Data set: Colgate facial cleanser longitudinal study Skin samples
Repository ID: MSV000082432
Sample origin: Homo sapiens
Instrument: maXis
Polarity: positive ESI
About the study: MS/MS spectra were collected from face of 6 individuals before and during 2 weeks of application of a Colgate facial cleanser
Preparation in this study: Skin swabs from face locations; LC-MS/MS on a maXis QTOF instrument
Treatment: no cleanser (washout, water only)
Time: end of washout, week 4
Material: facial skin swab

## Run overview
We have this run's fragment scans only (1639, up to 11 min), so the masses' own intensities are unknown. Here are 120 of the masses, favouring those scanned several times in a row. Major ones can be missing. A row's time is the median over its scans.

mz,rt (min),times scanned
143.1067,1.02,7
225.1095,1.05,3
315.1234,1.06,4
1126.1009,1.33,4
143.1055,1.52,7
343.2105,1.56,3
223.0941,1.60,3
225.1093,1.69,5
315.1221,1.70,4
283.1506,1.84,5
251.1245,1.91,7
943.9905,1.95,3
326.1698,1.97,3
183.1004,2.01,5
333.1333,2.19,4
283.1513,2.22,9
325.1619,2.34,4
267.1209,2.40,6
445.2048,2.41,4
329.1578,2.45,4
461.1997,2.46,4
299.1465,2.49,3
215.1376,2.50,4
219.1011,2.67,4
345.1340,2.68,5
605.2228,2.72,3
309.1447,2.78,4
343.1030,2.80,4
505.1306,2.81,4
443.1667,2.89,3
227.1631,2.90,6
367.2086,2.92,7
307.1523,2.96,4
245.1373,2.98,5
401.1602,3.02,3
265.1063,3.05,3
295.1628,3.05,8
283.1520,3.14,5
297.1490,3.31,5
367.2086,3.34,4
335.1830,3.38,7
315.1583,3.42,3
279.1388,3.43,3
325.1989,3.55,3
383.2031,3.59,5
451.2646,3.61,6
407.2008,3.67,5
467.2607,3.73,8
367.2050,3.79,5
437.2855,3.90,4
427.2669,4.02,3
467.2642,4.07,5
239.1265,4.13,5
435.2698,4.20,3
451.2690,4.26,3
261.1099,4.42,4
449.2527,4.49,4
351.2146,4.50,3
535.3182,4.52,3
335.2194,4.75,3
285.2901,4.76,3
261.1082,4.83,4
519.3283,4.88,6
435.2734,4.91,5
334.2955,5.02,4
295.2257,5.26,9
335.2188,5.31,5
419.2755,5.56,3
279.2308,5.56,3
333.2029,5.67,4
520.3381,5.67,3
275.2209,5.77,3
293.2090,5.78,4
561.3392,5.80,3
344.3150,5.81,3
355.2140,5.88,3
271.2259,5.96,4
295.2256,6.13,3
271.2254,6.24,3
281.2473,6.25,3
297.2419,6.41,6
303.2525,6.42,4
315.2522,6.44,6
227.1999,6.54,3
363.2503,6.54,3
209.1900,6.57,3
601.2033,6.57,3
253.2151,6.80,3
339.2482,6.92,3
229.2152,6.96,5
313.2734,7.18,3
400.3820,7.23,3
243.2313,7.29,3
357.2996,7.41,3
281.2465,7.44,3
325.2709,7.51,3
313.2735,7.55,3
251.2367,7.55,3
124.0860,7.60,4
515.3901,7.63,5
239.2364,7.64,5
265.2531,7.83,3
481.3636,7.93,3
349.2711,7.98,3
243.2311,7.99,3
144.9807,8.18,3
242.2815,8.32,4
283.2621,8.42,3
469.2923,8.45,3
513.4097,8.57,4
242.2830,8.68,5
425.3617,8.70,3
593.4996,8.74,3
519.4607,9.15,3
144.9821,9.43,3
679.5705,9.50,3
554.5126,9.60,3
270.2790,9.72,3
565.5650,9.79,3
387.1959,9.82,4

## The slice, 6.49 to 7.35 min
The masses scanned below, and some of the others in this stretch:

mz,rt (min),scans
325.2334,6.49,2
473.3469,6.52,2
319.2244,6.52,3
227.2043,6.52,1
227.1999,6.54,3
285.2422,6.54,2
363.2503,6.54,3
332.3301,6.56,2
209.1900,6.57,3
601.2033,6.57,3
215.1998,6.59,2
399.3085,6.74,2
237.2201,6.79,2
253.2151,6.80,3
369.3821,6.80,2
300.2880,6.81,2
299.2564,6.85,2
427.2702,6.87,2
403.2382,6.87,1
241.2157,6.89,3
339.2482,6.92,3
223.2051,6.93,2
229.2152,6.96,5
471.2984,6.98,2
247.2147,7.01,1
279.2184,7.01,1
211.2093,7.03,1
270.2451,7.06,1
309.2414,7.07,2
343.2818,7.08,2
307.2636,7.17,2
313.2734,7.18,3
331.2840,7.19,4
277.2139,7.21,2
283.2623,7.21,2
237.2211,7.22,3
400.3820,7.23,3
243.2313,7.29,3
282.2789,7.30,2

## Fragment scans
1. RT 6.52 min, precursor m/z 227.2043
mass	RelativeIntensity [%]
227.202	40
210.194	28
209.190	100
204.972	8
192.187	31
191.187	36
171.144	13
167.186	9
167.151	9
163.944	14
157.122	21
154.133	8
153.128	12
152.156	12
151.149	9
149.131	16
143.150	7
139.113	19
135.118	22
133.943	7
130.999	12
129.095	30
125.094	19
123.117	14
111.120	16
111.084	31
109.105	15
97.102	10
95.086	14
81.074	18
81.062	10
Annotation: Formula: undetermined. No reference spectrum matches.

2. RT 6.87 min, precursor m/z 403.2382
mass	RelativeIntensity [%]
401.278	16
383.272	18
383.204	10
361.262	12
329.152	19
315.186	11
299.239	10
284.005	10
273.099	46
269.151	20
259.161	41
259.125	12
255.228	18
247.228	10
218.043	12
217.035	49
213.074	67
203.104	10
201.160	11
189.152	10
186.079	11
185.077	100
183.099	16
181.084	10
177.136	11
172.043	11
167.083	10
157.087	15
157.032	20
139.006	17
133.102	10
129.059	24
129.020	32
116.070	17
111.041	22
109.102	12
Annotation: Small ions: 133.102 C10H13+, 116.070 C5H10NO2+, 109.102 C8H13+. Formula: undetermined. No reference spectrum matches.

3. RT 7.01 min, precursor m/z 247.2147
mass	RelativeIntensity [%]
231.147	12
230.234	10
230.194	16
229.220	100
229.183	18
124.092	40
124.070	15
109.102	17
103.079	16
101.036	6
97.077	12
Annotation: Small ions: 109.102 C8H13+, 97.077 C5H9N2+. Formula: undetermined. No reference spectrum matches.

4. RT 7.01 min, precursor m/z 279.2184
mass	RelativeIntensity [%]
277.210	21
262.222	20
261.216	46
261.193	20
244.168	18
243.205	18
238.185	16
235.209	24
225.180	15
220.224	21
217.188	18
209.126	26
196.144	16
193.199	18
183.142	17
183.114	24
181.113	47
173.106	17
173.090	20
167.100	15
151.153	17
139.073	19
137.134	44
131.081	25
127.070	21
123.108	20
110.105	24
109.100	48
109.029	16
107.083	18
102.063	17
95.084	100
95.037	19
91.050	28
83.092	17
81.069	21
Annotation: Formula: undetermined. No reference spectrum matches.

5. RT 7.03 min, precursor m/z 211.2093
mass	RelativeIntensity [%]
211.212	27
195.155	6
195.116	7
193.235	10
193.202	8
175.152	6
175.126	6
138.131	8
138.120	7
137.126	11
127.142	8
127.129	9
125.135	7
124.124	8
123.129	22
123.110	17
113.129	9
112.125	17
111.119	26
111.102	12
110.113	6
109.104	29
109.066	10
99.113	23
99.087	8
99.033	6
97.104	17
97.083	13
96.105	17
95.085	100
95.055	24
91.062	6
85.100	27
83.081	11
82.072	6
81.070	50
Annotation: Formula: undetermined. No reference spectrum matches.

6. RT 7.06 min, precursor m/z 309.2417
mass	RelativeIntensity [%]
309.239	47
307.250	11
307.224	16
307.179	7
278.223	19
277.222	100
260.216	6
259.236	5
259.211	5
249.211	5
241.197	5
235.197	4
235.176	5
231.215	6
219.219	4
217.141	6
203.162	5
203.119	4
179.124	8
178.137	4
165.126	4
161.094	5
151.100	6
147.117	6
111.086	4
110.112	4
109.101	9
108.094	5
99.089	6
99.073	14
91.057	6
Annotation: Tentative composition C19H33O3+. Much of the strong signal is not assigned to this ion.

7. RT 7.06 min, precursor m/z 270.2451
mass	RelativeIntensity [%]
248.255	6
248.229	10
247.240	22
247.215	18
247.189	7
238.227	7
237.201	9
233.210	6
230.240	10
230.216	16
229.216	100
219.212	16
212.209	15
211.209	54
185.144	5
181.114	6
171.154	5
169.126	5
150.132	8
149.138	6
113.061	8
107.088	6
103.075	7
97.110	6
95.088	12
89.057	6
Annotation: Small ions: 113.061 C6H9O2+. Formula: undetermined. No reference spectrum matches.

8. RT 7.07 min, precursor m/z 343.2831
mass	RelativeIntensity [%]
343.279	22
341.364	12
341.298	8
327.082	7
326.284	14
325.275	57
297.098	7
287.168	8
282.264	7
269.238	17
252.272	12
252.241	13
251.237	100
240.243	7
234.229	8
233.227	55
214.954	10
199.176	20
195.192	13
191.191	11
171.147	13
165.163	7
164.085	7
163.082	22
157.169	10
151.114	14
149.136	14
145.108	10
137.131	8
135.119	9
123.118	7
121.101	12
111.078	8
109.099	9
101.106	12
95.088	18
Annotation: A weak lead: MG 17:1, C20H38O4, [M+H]+.
Assigned peaks:
121.101: C9H13+
137.131: C10H17+
165.163: C12H21+
233.227: C17H29+
251.237: C17H31O+ (loss of C3H8O3)
325.275: C20H37O3+ (loss of H2O)

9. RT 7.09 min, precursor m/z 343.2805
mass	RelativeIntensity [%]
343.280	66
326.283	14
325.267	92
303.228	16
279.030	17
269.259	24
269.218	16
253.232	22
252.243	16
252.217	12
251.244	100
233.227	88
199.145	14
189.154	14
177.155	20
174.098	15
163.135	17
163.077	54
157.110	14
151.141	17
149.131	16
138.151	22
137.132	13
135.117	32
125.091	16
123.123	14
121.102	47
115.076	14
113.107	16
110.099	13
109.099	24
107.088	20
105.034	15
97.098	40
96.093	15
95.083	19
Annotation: Neutral losses: C3H9NO2 to 252.217. Small ions: 135.117 C10H15+, 121.102 C9H13+, 113.107 C6H13N2+. Formula: undetermined. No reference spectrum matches.

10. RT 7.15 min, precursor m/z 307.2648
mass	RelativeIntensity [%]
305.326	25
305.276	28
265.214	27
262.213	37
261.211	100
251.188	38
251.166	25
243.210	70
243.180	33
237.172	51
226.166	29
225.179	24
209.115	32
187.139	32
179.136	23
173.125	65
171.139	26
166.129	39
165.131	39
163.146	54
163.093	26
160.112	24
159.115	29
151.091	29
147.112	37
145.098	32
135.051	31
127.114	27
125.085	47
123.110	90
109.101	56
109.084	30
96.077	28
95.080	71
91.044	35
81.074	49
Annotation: Composition C20H35O2+; not identified further. This scan alone may not settle the call. Much of the strong signal is not assigned to this ion.

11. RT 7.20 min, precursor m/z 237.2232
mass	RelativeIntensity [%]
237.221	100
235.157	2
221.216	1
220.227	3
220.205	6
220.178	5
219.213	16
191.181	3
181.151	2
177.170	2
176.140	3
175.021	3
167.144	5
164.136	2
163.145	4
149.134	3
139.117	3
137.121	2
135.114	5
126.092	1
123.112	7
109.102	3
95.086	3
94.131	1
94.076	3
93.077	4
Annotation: Neutral losses: H2O to 219.213, C2H6O to 191.181. Small ions: 167.144 C11H19O+, 109.102 C8H13+, 95.086 C7H11+. Formula: undetermined. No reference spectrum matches.

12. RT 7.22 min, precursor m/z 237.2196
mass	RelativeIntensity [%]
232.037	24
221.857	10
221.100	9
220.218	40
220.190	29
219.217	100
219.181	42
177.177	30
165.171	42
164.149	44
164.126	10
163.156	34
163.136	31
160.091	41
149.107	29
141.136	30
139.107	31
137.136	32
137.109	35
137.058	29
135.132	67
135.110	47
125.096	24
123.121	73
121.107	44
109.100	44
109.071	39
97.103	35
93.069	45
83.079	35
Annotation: Small ions: 93.069 C7H9+. Formula: undetermined. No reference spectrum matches.

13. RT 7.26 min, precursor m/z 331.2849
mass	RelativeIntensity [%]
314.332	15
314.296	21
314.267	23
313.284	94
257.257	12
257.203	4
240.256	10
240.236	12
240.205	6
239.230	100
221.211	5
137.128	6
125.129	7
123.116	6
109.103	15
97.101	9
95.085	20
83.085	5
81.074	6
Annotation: Composition C19H39O4+; not identified further. This scan alone may not settle the call. Much of the strong signal is not assigned to this ion.

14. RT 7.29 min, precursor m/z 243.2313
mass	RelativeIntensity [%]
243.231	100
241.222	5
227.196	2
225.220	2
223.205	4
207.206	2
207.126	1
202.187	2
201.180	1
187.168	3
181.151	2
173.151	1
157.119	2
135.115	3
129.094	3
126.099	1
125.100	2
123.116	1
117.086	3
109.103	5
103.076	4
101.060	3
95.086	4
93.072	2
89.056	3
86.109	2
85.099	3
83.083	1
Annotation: Likely formula C15H30O2 ([M+H]+, ion C15H31O2+).

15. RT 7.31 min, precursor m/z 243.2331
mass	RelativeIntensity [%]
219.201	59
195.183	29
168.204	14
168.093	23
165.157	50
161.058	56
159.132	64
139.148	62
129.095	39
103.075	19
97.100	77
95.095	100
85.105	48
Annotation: Small ions: 139.148 C10H19+. Formula: undetermined. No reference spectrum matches.

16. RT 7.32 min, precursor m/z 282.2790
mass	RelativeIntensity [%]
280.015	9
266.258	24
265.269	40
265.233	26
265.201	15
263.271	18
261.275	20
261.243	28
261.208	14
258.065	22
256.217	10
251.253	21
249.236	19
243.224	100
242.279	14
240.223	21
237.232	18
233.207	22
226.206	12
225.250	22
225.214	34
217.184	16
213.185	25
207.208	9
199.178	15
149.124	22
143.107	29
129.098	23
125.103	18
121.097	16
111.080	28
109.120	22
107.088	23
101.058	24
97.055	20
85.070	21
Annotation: Tentative composition C18H36NO+. Much of the strong signal is not assigned to this ion.

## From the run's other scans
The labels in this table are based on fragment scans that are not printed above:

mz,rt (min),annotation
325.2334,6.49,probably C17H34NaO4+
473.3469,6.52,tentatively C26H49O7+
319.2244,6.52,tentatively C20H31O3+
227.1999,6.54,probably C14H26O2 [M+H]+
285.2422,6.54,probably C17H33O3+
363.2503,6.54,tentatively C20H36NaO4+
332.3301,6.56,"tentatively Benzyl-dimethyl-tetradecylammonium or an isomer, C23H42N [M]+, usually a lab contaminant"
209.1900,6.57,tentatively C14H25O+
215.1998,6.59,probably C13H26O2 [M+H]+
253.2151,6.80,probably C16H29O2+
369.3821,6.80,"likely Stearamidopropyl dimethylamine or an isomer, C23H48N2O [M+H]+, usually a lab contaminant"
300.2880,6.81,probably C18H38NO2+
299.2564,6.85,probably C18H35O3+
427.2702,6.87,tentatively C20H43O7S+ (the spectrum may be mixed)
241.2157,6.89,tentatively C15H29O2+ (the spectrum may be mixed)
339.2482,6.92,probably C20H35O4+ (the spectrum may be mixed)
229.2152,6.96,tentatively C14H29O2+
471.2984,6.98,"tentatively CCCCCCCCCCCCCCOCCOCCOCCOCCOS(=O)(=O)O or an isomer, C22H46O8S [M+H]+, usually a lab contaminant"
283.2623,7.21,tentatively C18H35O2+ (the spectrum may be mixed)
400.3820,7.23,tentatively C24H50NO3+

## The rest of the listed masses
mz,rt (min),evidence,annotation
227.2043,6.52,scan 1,unlabelled
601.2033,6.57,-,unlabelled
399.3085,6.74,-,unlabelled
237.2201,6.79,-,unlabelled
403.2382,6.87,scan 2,unlabelled
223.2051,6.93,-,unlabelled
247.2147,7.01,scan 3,unlabelled
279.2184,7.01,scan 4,unlabelled
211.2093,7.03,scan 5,unlabelled
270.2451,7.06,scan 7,unlabelled
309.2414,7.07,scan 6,tentatively C19H33O3+ (the spectrum may be mixed)
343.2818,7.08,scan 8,"tentatively MG 17:1, C20H38O4 [M+H]+"
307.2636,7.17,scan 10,probably C20H35O2+ (the spectrum may be mixed)
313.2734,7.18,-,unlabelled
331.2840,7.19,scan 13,probably C19H39O4+ (the spectrum may be mixed)
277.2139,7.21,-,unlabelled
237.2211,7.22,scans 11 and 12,unlabelled
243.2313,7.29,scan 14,probably C15H30O2 [M+H]+
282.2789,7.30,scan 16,tentatively C18H36NO+ (the spectrum may be mixed)